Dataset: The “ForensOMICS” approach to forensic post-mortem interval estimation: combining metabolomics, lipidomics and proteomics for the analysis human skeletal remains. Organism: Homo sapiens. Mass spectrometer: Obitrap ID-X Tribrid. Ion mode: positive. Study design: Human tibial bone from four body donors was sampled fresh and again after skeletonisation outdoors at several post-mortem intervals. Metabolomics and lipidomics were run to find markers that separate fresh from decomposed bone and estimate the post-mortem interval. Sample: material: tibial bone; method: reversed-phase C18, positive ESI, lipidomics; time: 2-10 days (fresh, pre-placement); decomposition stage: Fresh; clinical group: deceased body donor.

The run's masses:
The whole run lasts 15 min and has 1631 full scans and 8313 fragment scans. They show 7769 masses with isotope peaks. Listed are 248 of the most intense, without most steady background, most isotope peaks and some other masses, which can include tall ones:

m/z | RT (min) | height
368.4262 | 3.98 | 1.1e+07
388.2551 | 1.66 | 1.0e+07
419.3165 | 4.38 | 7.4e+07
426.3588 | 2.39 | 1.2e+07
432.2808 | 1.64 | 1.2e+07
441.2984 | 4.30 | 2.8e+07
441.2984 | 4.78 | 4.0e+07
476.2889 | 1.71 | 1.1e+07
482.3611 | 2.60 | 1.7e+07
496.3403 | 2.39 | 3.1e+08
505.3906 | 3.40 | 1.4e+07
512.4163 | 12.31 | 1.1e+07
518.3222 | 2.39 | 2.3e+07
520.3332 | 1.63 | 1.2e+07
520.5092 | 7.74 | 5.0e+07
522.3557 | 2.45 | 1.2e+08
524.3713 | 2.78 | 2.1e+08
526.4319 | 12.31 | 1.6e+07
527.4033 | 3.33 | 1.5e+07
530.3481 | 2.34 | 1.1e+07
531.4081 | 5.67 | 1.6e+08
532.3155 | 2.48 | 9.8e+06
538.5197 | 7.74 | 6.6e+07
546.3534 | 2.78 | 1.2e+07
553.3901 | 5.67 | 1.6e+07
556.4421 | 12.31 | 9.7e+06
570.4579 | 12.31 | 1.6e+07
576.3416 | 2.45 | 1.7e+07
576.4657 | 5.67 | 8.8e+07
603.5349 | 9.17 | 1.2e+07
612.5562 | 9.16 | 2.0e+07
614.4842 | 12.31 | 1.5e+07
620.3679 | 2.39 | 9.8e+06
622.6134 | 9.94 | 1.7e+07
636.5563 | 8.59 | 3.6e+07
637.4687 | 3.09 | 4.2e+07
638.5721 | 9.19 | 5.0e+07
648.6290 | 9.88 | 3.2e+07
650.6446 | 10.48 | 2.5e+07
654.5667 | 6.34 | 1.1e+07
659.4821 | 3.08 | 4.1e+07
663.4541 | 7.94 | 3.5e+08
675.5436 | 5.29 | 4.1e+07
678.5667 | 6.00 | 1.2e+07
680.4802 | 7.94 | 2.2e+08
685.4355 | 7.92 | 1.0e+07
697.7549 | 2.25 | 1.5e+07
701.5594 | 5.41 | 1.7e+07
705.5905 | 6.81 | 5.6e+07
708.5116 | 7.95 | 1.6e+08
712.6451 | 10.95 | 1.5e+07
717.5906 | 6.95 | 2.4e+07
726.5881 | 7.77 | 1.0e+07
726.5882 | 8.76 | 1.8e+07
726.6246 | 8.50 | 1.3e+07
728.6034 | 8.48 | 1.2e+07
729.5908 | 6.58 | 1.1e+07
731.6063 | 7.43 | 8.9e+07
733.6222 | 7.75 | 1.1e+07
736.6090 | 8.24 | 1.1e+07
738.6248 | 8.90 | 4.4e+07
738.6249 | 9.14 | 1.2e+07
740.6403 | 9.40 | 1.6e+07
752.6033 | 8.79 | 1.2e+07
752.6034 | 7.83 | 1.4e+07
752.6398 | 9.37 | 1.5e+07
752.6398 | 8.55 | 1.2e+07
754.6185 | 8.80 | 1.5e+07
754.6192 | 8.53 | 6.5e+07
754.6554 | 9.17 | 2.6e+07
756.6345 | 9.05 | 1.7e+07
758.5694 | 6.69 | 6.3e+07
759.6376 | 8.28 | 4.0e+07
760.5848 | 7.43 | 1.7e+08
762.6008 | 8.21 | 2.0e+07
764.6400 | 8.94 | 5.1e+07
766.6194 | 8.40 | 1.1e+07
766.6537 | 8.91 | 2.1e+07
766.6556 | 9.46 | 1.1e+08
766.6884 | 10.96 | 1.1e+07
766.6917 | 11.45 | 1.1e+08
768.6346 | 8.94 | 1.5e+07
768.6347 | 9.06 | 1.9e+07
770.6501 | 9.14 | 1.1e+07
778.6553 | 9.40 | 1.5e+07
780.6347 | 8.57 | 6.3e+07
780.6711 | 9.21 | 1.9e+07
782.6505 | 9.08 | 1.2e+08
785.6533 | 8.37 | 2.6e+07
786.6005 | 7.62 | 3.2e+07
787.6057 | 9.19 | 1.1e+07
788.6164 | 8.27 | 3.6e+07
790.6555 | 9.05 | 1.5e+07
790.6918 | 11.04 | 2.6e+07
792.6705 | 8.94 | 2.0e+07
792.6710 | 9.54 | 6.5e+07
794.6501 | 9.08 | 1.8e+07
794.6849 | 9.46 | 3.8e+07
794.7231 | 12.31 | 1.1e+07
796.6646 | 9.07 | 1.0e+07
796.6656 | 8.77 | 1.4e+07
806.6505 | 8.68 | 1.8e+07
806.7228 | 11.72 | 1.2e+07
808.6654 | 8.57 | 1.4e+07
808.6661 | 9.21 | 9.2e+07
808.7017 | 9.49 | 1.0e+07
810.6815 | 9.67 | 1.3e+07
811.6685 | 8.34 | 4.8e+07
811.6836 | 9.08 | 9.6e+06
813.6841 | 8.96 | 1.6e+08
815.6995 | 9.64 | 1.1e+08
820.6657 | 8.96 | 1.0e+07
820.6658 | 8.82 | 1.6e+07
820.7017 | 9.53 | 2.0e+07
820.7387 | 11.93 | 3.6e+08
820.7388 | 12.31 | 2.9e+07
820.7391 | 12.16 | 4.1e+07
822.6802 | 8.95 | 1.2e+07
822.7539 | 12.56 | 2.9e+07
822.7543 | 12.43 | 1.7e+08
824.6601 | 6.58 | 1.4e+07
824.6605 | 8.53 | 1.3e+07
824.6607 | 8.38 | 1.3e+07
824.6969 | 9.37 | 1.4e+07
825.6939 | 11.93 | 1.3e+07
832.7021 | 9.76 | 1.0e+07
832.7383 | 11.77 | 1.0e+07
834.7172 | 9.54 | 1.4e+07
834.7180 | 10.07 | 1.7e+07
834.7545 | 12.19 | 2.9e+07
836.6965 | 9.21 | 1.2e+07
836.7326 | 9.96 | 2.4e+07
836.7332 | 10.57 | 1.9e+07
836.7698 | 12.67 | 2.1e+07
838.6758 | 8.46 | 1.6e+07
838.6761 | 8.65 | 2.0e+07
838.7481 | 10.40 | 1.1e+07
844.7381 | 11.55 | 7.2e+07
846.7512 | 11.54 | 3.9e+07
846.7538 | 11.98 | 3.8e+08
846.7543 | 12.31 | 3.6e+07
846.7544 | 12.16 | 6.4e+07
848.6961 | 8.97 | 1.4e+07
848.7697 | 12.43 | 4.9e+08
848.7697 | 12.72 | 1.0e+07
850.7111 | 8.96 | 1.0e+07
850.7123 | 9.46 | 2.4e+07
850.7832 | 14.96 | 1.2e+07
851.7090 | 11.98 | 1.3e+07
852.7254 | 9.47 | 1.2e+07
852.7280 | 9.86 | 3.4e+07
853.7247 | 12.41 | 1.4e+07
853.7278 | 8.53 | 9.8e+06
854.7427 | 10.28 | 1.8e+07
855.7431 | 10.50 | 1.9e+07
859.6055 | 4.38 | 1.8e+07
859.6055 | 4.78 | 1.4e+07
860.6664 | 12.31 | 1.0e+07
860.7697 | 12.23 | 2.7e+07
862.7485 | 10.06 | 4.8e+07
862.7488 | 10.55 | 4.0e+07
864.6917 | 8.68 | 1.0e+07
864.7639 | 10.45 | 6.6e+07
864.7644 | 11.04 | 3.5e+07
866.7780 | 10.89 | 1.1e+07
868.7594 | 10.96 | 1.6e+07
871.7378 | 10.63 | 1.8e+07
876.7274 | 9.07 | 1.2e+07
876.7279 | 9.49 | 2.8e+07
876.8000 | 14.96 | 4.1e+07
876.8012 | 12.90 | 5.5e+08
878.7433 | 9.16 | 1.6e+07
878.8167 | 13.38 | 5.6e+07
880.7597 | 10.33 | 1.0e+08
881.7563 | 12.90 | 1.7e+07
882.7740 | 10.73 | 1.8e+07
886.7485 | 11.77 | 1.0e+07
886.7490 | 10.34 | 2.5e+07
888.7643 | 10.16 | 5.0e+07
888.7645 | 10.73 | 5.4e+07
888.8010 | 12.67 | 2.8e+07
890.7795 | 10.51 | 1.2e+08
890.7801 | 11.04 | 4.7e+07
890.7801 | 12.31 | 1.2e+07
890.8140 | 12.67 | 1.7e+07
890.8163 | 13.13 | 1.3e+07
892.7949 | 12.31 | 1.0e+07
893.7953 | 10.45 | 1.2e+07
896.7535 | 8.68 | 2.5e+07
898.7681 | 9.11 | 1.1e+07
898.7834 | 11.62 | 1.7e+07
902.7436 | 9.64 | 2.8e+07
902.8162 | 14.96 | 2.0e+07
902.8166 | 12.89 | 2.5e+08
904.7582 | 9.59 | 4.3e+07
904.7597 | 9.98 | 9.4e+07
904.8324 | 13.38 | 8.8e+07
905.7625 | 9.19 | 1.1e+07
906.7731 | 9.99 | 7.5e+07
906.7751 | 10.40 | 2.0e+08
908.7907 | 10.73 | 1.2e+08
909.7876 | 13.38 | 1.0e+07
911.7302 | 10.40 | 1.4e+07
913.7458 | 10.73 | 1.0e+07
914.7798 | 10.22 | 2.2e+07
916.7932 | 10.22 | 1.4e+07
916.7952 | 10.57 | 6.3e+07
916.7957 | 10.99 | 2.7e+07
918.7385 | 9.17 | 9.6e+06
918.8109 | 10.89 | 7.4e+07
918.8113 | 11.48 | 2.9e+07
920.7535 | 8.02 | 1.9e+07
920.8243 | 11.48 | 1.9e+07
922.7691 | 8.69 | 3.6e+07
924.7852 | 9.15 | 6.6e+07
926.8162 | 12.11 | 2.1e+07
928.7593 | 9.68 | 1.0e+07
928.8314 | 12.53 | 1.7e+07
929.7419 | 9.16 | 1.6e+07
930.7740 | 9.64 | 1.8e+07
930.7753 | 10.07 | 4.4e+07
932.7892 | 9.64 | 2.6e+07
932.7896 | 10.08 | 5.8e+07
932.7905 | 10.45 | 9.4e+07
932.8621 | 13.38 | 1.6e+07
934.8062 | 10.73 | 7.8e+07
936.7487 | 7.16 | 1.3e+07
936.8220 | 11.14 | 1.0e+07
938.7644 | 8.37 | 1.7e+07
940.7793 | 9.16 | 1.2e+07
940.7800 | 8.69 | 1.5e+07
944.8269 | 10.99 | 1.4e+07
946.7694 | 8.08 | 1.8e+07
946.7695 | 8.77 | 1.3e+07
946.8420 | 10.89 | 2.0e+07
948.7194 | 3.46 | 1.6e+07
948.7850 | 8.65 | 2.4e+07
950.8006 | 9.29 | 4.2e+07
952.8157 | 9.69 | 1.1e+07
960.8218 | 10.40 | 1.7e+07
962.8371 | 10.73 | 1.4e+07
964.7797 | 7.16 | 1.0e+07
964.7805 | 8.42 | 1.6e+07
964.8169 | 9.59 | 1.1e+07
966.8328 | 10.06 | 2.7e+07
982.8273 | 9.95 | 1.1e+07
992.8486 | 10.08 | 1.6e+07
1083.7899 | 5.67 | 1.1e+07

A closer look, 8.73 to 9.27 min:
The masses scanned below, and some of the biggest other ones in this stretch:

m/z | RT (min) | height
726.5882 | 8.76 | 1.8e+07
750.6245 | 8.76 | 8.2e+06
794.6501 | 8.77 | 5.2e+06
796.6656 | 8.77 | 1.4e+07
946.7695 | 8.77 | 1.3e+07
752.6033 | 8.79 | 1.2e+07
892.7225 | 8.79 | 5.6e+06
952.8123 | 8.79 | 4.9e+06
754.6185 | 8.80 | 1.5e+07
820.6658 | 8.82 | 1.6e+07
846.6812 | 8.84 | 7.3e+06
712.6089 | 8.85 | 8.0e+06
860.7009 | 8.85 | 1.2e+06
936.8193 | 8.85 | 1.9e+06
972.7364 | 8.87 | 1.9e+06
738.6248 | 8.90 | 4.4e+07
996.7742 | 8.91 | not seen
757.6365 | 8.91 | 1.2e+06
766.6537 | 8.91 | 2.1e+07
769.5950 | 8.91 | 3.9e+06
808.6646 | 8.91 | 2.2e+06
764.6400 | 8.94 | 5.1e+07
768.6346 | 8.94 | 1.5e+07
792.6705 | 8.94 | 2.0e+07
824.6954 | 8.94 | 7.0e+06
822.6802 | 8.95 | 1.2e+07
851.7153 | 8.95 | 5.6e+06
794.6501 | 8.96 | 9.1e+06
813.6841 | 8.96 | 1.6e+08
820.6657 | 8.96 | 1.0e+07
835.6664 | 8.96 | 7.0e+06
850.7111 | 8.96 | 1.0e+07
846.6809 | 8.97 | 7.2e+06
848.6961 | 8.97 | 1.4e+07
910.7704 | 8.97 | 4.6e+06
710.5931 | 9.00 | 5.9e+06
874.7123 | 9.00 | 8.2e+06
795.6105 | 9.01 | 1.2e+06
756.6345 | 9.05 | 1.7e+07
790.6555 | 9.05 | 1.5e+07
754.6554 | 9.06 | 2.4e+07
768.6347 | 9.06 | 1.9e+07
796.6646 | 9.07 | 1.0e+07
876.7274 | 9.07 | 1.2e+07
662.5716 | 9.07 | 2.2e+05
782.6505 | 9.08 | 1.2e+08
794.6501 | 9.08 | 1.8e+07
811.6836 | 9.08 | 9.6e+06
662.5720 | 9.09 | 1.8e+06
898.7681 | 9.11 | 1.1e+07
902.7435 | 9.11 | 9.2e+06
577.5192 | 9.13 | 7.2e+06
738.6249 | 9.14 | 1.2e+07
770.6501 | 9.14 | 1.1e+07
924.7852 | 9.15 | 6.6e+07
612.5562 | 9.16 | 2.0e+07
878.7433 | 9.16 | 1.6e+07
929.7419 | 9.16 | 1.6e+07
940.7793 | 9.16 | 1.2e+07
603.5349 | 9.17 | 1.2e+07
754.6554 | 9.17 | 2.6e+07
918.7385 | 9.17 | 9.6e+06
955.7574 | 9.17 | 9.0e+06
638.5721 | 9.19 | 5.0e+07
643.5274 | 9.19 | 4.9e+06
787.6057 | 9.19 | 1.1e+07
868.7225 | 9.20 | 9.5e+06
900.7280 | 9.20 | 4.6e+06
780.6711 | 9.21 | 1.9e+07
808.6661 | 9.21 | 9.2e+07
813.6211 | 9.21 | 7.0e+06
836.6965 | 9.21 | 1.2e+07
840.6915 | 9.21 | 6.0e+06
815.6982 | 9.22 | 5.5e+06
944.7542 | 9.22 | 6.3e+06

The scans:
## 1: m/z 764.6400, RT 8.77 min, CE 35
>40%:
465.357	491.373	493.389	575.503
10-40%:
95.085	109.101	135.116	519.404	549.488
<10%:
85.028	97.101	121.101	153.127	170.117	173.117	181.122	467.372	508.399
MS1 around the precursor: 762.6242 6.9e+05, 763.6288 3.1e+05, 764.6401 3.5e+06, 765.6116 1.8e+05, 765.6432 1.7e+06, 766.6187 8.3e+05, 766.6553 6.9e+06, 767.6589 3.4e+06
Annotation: Ion formula C46H86NO7+; adduct and structure open. Likely class: Glycerolipids.
Annotated peaks: m/z 575.503 C37H67O4+; m/z 549.488 C35H65O4+; m/z 519.404 C32H55O5+; m/z 508.399 C30H54NO5+; m/z 493.389 C30H53O5+; m/z 491.373 C30H51O5+; m/z 467.372 C28H51O5+; m/z 465.357 C28H49O5+; m/z 181.122 C11H17O2+; m/z 173.117 C9H17O3+; m/z 170.117 C9H16NO2+; m/z 153.127 C10H17O+; m/z 135.116 C10H15+; m/z 121.101 C9H13+; m/z 109.101 C8H13+; m/z 97.101 C7H13+; m/z 95.085 C7H11+; m/z 85.028 C4H5O2+

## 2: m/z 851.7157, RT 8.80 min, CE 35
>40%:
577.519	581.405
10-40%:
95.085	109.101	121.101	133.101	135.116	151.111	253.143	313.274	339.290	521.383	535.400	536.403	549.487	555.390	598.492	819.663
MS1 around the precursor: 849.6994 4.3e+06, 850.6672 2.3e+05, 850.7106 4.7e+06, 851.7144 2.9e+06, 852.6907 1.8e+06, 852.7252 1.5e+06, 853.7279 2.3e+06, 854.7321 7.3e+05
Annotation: By mass alone: 151.111 C10H15O+, 135.116 C10H15+, 121.101 C9H13+, 109.101 C8H13+, 95.085 C7H11+. Formula: undetermined. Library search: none.

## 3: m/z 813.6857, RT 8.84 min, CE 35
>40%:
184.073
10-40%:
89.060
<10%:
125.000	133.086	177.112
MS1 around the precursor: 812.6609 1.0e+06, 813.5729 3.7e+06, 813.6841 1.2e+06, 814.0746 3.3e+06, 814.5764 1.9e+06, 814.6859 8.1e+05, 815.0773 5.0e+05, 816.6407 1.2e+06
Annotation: Lipid SM 42:2;O2 (C47H93N2O6P, [M+H]+); chains and positions are not fixed.
Annotated peaks: m/z 184.073 C5H15NO4P+; m/z 125.000 C2H6O4P+

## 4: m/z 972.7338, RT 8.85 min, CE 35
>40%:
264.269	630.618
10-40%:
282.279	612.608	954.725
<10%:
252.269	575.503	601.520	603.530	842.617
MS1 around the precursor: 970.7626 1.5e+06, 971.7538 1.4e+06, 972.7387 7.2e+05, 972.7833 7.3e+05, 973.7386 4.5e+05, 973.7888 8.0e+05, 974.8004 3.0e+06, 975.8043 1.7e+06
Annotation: Likely formula C54H101NO13 ([M+H]+, ion C54H102NO13+). Likely class: Sphingolipids.
Annotated peaks: m/z 954.725 C54H100NO12+; m/z 630.618 C42H80NO2+; m/z 612.608 C42H78NO+; m/z 282.279 C18H36NO+; m/z 264.269 C18H34N+; m/z 252.269 C17H34N+

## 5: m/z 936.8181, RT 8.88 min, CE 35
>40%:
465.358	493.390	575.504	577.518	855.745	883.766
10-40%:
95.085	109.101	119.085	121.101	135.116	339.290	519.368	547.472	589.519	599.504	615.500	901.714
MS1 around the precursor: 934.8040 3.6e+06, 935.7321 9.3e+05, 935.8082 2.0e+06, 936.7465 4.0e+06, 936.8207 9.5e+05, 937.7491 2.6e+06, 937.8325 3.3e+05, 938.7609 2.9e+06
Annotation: Likely formula C57H106O8 ([M+NH4]+, ion C57H110NO8+). The spectrum may be mixed.
Annotated peaks: m/z 855.745 C55H99O6+; m/z 589.519 C38H69O4+; m/z 577.518 C37H69O4+; m/z 575.504 C37H67O4+; m/z 547.472 C35H63O4+; m/z 493.390 C30H53O5+; m/z 465.358 C28H49O5+; m/z 339.290 C21H39O3+; m/z 135.116 C10H15+; m/z 121.101 C9H13+; m/z 119.085 C9H11+; m/z 109.101 C8H13+; m/z 95.085 C7H11+

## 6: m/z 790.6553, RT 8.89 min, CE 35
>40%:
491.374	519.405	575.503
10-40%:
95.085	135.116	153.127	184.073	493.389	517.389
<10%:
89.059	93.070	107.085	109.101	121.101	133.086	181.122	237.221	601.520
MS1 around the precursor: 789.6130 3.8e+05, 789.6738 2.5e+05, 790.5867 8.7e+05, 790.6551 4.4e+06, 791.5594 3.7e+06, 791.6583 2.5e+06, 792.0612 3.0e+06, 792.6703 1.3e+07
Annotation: Best ion formula, uncertain: C48H88NO7+.
Annotated peaks: m/z 601.520 C39H69O4+; m/z 575.503 C37H67O4+; m/z 519.405 C32H55O5+; m/z 517.389 C32H53O5+; m/z 493.389 C30H53O5+; m/z 491.374 C30H51O5+; m/z 237.221 C16H29O+; m/z 181.122 C11H17O2+; m/z 153.127 C10H17O+; m/z 135.116 C10H15+; m/z 121.101 C9H13+; m/z 109.101 C8H13+; m/z 95.085 C7H11+

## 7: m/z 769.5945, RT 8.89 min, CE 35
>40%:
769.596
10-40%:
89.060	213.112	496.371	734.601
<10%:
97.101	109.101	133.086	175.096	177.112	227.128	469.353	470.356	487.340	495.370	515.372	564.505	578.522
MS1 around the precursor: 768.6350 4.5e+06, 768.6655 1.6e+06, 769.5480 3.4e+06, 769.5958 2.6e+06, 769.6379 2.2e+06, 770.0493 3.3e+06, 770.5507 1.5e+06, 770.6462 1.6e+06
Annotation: Best ion formula, uncertain: C46H82NaO7+. The spectrum may be mixed.
Annotated peaks: m/z 769.596 precursor; m/z 469.353 C27H49O6+; m/z 227.128 C12H19O4+; m/z 213.112 C11H17O4+; m/z 175.096 C8H15O4+; m/z 109.101 C8H13+; m/z 97.101 C7H13+

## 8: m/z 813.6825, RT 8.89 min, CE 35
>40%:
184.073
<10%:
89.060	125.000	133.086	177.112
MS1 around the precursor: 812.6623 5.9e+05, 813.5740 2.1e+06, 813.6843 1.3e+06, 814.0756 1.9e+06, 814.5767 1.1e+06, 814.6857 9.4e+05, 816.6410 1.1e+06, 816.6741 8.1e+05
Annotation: Lipid SM 42:2;O2 (C47H93N2O6P, [M+H]+); chains and positions are not fixed.
Annotated peaks: m/z 184.073 C5H15NO4P+; m/z 125.000 C2H6O4P+

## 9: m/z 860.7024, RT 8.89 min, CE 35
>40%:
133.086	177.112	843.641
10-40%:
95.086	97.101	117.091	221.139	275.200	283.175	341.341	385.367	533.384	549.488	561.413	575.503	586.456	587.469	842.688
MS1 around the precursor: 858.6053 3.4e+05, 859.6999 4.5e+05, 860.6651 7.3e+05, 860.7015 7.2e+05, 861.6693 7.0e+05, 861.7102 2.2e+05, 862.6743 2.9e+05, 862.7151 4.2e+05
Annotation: By mass alone: 117.091 C6H13O2+, 97.101 C7H13+, 95.086 C7H11+. Formula: undetermined. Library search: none. The spectrum may be mixed.

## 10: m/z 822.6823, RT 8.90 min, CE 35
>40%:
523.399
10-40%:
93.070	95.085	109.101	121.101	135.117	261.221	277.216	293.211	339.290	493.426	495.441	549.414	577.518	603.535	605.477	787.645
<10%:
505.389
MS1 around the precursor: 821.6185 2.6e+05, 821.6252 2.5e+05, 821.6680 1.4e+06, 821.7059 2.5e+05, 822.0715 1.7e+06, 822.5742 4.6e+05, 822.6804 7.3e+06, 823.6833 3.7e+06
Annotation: Best ion formula, uncertain: C49H92NO8+.
Annotated peaks: m/z 787.645 C49H87O7+; m/z 605.477 C37H65O6+; m/z 603.535 C39H71O4+; m/z 577.518 C37H69O4+; m/z 549.414 C33H57O6+; m/z 523.399 C31H55O6+; m/z 505.389 C31H53O5+; m/z 495.441 C31H59O4+; m/z 493.426 C31H57O4+; m/z 339.290 C21H39O3+; m/z 293.211 C18H29O3+; m/z 277.216 C18H29O2+; m/z 261.221 C18H29O+; m/z 135.117 C10H15+; m/z 121.101 C9H13+; m/z 109.101 C8H13+; m/z 95.085 C7H11+; m/z 93.070 C7H9+

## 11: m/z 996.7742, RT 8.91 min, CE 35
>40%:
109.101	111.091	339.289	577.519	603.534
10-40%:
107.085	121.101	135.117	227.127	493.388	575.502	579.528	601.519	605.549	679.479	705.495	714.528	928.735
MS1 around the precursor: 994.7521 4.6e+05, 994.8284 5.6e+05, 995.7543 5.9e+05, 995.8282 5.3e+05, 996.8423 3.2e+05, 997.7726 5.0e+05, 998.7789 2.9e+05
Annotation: By mass alone: 135.117 C10H15+, 121.101 C9H13+, 111.091 C6H11N2+, 109.101 C8H13+, 107.085 C8H11+. Formula: undetermined. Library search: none.

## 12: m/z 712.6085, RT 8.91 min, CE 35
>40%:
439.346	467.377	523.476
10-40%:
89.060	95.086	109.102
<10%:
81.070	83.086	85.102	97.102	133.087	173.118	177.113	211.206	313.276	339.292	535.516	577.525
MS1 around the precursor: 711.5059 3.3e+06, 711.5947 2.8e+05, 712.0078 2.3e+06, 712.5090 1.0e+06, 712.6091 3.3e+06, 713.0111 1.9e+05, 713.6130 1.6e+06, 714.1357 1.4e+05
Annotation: Ion formula C42H82NO7+; adduct and structure open. The spectrum may be mixed.

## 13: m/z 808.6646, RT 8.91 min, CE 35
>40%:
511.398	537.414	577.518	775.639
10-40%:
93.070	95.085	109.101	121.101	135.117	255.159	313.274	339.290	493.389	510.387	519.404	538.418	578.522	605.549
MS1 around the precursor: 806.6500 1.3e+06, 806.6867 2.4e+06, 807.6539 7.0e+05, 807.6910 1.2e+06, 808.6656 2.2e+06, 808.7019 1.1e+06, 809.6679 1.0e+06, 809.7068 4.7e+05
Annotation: Best ion formula, uncertain: C48H90NO8+.
Annotated peaks: m/z 605.549 C39H73O4+; m/z 577.518 C37H69O4+; m/z 537.414 C32H57O6+; m/z 519.404 C32H55O5+; m/z 511.398 C30H55O6+; m/z 493.389 C30H53O5+; m/z 339.290 C21H39O3+; m/z 313.274 C19H37O3+; m/z 255.159 C14H23O4+; m/z 135.117 C10H15+; m/z 121.101 C9H13+; m/z 109.101 C8H13+; m/z 95.085 C7H11+; m/z 93.070 C7H9+

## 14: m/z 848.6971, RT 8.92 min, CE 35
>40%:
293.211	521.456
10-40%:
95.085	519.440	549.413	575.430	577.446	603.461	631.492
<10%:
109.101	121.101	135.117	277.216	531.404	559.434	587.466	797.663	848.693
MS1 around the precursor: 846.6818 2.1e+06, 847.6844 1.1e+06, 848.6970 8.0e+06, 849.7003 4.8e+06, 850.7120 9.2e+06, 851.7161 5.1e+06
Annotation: C51H94NO8+ fits the precursor's mass; [M+NH4]+ of C51H90O8. Structure not assigned.
Annotated peaks: m/z 848.693 precursor; m/z 631.492 C39H67O6+; m/z 603.461 C37H63O6+; m/z 587.466 C37H63O5+; m/z 577.446 C35H61O6+; m/z 575.430 C35H59O6+; m/z 559.434 C35H59O5+; m/z 549.413 C33H57O6+; m/z 531.404 C33H55O5+; m/z 521.456 C33H61O4+; m/z 519.440 C33H59O4+; m/z 293.211 C18H29O3+; m/z 277.216 C18H29O2+; m/z 135.117 C10H15+; m/z 121.101 C9H13+; m/z 109.101 C8H13+; m/z 95.085 C7H11+

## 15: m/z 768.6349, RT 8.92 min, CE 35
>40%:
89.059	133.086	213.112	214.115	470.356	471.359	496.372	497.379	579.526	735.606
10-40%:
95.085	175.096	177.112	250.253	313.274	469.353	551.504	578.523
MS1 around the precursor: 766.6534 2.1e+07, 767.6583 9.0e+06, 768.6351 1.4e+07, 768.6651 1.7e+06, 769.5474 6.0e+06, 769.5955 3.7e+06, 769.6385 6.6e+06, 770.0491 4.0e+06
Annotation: Best ion formula, uncertain: C45H86NO8+.

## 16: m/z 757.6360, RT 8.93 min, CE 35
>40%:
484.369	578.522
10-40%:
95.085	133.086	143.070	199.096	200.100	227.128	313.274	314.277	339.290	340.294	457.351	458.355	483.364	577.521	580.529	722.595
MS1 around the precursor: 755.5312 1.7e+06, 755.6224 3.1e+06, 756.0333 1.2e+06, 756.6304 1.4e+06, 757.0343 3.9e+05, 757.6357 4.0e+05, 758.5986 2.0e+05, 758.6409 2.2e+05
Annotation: Likely siloxane background ion. This scan alone may not settle the call.

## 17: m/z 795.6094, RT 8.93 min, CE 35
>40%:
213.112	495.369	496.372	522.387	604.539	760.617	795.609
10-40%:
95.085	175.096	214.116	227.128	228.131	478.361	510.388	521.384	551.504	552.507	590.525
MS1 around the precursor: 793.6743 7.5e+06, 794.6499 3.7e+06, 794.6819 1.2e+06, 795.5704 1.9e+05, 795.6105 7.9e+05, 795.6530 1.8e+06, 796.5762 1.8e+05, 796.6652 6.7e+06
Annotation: Best ion formula, uncertain: C48H84NaO7+. The spectrum may be mixed.
Annotated peaks: m/z 795.609 precursor; m/z 551.504 C35H67O4+; m/z 521.384 C31H53O6+; m/z 495.369 C29H51O6+; m/z 227.128 C12H19O4+; m/z 213.112 C11H17O4+; m/z 175.096 C8H15O4+; m/z 95.085 C7H11+

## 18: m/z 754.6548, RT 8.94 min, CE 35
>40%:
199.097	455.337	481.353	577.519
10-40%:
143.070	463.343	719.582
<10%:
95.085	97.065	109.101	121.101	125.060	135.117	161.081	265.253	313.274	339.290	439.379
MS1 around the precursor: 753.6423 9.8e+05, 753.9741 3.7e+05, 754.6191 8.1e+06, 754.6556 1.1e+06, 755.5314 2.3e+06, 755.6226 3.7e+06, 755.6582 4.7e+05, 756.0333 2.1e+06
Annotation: Best ion formula, uncertain: C45H88NO7+. The spectrum may be mixed.
Annotated peaks: m/z 577.519 C37H69O4+; m/z 455.337 C26H47O6+; m/z 439.379 C27H51O4+; m/z 339.290 C21H39O3+; m/z 313.274 C19H37O3+; m/z 199.097 C10H15O4+; m/z 143.070 C7H11O3+; m/z 125.060 C7H9O2+; m/z 121.101 C9H13+; m/z 109.101 C8H13+; m/z 97.065 C6H9O+; m/z 95.085 C7H11+

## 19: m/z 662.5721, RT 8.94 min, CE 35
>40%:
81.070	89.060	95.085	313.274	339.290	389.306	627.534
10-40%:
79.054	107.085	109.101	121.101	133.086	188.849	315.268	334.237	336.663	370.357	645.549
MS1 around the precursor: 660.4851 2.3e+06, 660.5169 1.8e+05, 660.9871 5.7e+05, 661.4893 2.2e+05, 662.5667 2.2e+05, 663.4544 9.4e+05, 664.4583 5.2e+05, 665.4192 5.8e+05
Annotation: Ion formula C41H76NO5+; adduct and structure open. Likely class: Glycerolipids.
Annotated peaks: m/z 627.534 C41H71O4+; m/z 389.306 C25H41O3+; m/z 339.290 C21H39O3+; m/z 334.237 C20H32NO3+; m/z 315.268 C22H35O+; m/z 313.274 C19H37O3+; m/z 121.101 C9H13+; m/z 109.101 C8H13+; m/z 107.085 C8H11+; m/z 95.085 C7H11+; m/z 81.070 C6H9+; m/z 79.054 C6H7+

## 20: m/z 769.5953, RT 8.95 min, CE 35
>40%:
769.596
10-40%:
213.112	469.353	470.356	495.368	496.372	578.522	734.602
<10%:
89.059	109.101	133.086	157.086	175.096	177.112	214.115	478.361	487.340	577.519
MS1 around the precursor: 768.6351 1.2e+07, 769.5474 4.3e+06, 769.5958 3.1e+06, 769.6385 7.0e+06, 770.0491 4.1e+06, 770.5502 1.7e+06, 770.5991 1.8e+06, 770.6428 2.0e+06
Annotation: Best ion formula, uncertain: C46H82NaO7+. The spectrum may be mixed.
Annotated peaks: m/z 769.596 precursor; m/z 577.519 C37H69O4+; m/z 495.368 C29H51O6+; m/z 469.353 C27H49O6+; m/z 213.112 C11H17O4+; m/z 175.096 C8H15O4+; m/z 157.086 C8H13O3+; m/z 109.101 C8H13+

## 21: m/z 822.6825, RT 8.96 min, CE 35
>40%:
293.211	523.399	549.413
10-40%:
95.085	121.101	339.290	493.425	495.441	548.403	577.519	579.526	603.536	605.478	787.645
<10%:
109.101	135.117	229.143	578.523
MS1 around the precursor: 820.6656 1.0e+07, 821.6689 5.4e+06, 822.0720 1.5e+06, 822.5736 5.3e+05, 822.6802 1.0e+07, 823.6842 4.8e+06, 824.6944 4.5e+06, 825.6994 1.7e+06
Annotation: Best ion formula, uncertain: C49H92NO8+.
Annotated peaks: m/z 787.645 C49H87O7+; m/z 605.478 C37H65O6+; m/z 603.536 C39H71O4+; m/z 577.519 C37H69O4+; m/z 549.413 C33H57O6+; m/z 523.399 C31H55O6+; m/z 495.441 C31H59O4+; m/z 493.425 C31H57O4+; m/z 339.290 C21H39O3+; m/z 293.211 C18H29O3+; m/z 229.143 C12H21O4+; m/z 135.117 C10H15+; m/z 121.101 C9H13+; m/z 109.101 C8H13+; m/z 95.085 C7H11+

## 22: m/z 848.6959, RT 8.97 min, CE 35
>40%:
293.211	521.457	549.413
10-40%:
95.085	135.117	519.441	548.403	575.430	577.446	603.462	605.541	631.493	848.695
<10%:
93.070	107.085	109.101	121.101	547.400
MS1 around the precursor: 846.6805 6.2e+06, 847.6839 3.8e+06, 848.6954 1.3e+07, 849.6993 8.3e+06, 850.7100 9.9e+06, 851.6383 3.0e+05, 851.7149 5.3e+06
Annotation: Level 4: C51H90O8 | [M+NH4]+.
Annotated peaks: m/z 848.695 precursor; m/z 631.493 C39H67O6+; m/z 603.462 C37H63O6+; m/z 577.446 C35H61O6+; m/z 575.430 C35H59O6+; m/z 549.413 C33H57O6+; m/z 547.400 C33H55O6+; m/z 521.457 C33H61O4+; m/z 519.441 C33H59O4+; m/z 293.211 C18H29O3+; m/z 135.117 C10H15+; m/z 121.101 C9H13+; m/z 109.101 C8H13+; m/z 107.085 C8H11+; m/z 95.085 C7H11+; m/z 93.070 C7H9+

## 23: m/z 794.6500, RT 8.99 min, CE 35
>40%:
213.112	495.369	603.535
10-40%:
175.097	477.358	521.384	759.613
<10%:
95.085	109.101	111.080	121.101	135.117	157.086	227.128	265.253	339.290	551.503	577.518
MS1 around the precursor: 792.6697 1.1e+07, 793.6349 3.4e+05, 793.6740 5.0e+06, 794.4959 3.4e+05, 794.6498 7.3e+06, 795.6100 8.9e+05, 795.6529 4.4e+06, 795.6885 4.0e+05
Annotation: Likely formula C47H84O8 ([M+NH4]+, ion C47H88NO8+). Likely class: Glycerolipids.
Annotated peaks: m/z 759.613 C47H83O7+; m/z 603.535 C39H71O4+; m/z 577.518 C37H69O4+; m/z 551.503 C35H67O4+; m/z 521.384 C31H53O6+; m/z 495.369 C29H51O6+; m/z 477.358 C29H49O5+; m/z 339.290 C21H39O3+; m/z 265.253 C18H33O+; m/z 227.128 C12H19O4+; m/z 213.112 C11H17O4+; m/z 175.097 C8H15O4+; m/z 157.086 C8H13O3+; m/z 135.117 C10H15+; m/z 121.101 C9H13+; m/z 111.080 C7H11O+; m/z 109.101 C8H13+; m/z 95.085 C7H11+

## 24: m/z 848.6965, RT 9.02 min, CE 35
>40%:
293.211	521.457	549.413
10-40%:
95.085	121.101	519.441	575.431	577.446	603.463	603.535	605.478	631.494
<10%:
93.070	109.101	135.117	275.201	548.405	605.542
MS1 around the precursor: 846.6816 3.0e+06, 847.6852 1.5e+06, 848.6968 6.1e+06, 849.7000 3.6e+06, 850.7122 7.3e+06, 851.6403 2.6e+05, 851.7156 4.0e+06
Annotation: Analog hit: TG 48:4 | [M+NH4]+ | delta +31.9898 | +O2. 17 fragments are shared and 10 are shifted. Likely C51H90O8, observed as [M+NH4]+. The link is tentative.
Annotated peaks: m/z 631.494 C39H67O6+; m/z 605.478 C37H65O6+; m/z 603.463 C37H63O6+; m/z 577.446 C35H61O6+; m/z 575.431 C35H59O6+; m/z 549.413 C33H57O6+; m/z 521.457 C33H61O4+; m/z 519.441 C33H59O4+; m/z 293.211 C18H29O3+; m/z 275.201 C18H27O2+; m/z 135.117 C10H15+; m/z 121.101 C9H13+; m/z 109.101 C8H13+; m/z 95.085 C7H11+; m/z 93.070 C7H9+

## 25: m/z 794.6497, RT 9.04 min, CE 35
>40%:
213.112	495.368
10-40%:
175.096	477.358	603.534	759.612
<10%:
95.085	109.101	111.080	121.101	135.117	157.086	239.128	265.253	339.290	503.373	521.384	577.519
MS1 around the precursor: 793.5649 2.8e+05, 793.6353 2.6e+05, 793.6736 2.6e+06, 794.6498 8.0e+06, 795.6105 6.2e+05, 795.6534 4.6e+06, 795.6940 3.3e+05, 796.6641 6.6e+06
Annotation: Likely formula C47H84O8 ([M+NH4]+, ion C47H88NO8+). Likely class: Glycerolipids.
Annotated peaks: m/z 759.612 C47H83O7+; m/z 603.534 C39H71O4+; m/z 577.519 C37H69O4+; m/z 521.384 C31H53O6+; m/z 495.368 C29H51O6+; m/z 477.358 C29H49O5+; m/z 265.253 C18H33O+; m/z 239.128 C13H19O4+; m/z 213.112 C11H17O4+; m/z 175.096 C8H15O4+; m/z 157.086 C8H13O3+; m/z 135.117 C10H15+; m/z 111.080 C7H11O+; m/z 109.101 C8H13+; m/z 95.085 C7H11+

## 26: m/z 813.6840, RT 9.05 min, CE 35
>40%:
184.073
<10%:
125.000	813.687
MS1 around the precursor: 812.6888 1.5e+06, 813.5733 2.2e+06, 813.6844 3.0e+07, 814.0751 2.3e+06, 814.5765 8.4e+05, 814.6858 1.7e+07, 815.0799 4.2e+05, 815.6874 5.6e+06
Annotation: Lipid SM 42:2;O2 (C47H93N2O6P, [M+H]+); chains and positions are not fixed.
Annotated peaks: m/z 813.687 precursor; m/z 184.073 C5H15NO4P+; m/z 125.000 C2H6O4P+

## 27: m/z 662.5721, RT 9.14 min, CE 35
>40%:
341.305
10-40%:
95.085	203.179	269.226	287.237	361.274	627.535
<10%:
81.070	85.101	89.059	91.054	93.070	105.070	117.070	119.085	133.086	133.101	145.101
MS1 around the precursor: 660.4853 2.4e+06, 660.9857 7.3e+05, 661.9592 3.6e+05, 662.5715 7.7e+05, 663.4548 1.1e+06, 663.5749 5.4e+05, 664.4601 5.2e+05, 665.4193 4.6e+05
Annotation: [M+NH4]+ of DG 18:0_20:4, C41H72O5 (rule-based lipid annotation).
Annotated peaks: m/z 627.535 C41H71O4+; m/z 361.274 C23H37O3+; m/z 341.305 C21H41O3+; m/z 287.237 C20H31O+; m/z 269.226 C20H29+; m/z 203.179 C15H23+; m/z 145.101 C11H13+; m/z 119.085 C9H11+; m/z 117.070 C9H9+; m/z 105.070 C8H9+; m/z 95.085 C7H11+; m/z 93.070 C7H9+; m/z 91.054 C7H7+; m/z 85.101 C6H13+; m/z 81.070 C6H9+

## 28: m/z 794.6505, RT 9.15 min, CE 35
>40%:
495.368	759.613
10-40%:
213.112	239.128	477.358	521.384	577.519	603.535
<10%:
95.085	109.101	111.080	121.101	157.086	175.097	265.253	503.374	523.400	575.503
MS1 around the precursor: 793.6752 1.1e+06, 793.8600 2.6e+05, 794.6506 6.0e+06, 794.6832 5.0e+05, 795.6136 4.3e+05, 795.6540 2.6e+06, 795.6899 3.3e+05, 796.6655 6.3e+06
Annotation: Likely formula C47H84O8 ([M+NH4]+, ion C47H88NO8+). Likely class: Glycerolipids.
Annotated peaks: m/z 759.613 C47H83O7+; m/z 603.535 C39H71O4+; m/z 577.519 C37H69O4+; m/z 575.503 C37H67O4+; m/z 523.400 C31H55O6+; m/z 521.384 C31H53O6+; m/z 495.368 C29H51O6+; m/z 477.358 C29H49O5+; m/z 265.253 C18H33O+; m/z 239.128 C13H19O4+; m/z 213.112 C11H17O4+; m/z 175.097 C8H15O4+; m/z 157.086 C8H13O3+; m/z 121.101 C9H13+; m/z 111.080 C7H11O+; m/z 109.101 C8H13+; m/z 95.085 C7H11+

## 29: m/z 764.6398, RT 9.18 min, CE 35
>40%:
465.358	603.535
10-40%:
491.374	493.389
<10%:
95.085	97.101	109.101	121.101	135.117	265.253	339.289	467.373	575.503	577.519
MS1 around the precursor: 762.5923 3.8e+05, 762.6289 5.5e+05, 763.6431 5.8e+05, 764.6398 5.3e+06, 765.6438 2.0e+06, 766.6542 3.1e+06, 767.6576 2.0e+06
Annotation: Best ion formula, uncertain: C46H86NO7+.
Annotated peaks: m/z 603.535 C39H71O4+; m/z 577.519 C37H69O4+; m/z 575.503 C37H67O4+; m/z 493.389 C30H53O5+; m/z 491.374 C30H51O5+; m/z 467.373 C28H51O5+; m/z 465.358 C28H49O5+; m/z 339.289 C21H39O3+; m/z 265.253 C18H33O+; m/z 135.117 C10H15+; m/z 109.101 C8H13+; m/z 97.101 C7H13+; m/z 95.085 C7H11+

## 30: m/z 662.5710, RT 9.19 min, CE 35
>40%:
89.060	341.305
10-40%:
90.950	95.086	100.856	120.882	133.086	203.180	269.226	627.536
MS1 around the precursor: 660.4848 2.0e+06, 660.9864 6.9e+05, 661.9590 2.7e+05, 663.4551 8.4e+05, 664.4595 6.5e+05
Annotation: Best ion formula, uncertain: C41H76NO5+.
Annotated peaks: m/z 627.536 C41H71O4+; m/z 341.305 C21H41O3+; m/z 269.226 C20H29+; m/z 203.180 C15H23+; m/z 95.086 C7H11+

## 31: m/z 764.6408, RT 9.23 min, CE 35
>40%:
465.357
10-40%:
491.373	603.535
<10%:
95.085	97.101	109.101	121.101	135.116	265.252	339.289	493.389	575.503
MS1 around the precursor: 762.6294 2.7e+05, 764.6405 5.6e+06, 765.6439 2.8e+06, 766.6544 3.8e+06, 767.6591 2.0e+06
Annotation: Best ion formula, uncertain: C46H86NO7+.
Annotated peaks: m/z 603.535 C39H71O4+; m/z 575.503 C37H67O4+; m/z 493.389 C30H53O5+; m/z 491.373 C30H51O5+; m/z 465.357 C28H49O5+; m/z 265.252 C18H33O+; m/z 135.116 C10H15+; m/z 121.101 C9H13+; m/z 109.101 C8H13+; m/z 95.085 C7H11+

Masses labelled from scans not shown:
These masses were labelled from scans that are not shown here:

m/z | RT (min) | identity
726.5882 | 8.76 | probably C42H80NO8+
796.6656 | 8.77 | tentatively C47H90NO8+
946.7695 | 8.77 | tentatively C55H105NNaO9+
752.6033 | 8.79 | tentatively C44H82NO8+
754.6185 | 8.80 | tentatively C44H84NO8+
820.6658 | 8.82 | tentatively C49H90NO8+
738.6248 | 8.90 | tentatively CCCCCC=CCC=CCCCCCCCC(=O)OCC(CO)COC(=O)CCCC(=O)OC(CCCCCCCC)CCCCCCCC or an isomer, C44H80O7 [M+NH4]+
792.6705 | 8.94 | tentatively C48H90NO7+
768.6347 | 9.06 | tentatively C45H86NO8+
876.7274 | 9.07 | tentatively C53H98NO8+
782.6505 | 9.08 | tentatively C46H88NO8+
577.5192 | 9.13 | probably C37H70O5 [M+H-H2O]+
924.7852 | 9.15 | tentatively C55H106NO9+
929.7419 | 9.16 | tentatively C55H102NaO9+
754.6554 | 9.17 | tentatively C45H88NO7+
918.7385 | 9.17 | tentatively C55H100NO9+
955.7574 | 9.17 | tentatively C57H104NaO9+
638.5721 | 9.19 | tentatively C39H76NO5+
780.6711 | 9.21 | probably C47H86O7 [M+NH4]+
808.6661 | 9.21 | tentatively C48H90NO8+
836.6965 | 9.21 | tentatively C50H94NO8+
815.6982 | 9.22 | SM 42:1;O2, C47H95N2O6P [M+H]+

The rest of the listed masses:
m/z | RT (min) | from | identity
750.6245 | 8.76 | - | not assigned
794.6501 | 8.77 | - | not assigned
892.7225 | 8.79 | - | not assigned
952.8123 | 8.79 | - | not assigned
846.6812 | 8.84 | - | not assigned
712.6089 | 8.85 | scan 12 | probably C42H82NO7+ (the spectrum may be mixed)
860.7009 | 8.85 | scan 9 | not assigned
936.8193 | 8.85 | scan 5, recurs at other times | probably C57H106O8 [M+NH4]+ (the spectrum may be mixed) (perhaps background, or a peak's tail)
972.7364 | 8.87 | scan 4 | probably C54H101NO13 [M+H]+
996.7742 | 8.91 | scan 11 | not assigned
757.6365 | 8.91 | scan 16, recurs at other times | probably a siloxane background ion (perhaps background, or a peak's tail)
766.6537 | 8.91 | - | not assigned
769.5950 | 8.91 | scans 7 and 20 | tentatively C46H82NaO7+ (the spectrum may be mixed)
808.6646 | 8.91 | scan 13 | tentatively C48H90NO8+
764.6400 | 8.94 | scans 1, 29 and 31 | C46H86NO7+
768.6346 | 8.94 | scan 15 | tentatively C45H86NO8+
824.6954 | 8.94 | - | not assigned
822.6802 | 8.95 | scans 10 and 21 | tentatively C49H92NO8+
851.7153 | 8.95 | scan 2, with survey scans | probably an isotope peak of 850.7111
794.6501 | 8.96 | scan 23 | probably C47H84O8 [M+NH4]+
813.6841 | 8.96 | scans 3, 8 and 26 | SM 42:2;O2, C47H93N2O6P [M+H]+
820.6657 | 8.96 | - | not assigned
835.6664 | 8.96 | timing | probably [M+Na]+ of the molecule that gives 813.6841 (SM 42:2;O2)
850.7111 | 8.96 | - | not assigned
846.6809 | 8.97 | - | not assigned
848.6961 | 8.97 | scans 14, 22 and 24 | probably C51H90O8 [M+NH4]+
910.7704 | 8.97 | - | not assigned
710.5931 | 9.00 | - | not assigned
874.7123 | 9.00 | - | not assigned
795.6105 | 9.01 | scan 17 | tentatively C48H84NaO7+ (the spectrum may be mixed)
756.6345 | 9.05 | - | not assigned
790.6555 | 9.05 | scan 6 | tentatively C48H88NO7+
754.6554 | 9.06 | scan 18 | tentatively C45H88NO7+ (the spectrum may be mixed)
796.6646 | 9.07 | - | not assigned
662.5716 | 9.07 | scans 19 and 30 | C41H76NO5+
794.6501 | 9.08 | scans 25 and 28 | probably C47H84O8 [M+NH4]+
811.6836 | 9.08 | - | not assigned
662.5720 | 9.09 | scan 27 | DG 18:0_20:4, C41H72O5 [M+NH4]+
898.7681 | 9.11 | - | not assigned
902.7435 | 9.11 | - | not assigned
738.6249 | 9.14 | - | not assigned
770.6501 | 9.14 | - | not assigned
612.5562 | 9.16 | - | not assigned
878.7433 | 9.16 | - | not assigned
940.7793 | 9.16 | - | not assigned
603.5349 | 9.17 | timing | probably [M+H-H2O]+ of the molecule that gives 638.5721 (tentatively C39H72O5)
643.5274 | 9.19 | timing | probably [M+Na]+ of the molecule that gives 638.5721 (tentatively C39H72O5)
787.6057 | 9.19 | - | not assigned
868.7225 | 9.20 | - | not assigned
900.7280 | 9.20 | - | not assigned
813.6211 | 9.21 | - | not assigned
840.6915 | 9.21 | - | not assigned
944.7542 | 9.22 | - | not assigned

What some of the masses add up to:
- At 8.96 min, 2 masses probably come from one molecule, SM 42:2;O2 (C47H93N2O6P): 813.6841 [M+H]+ and 835.6664 [M+Na]+.
- At 9.19 min, 3 masses probably come from one molecule, C39H72O5: 638.5721 [M+NH4]+, 643.5274 [M+Na]+ and 603.5349 [M+H-H2O]+.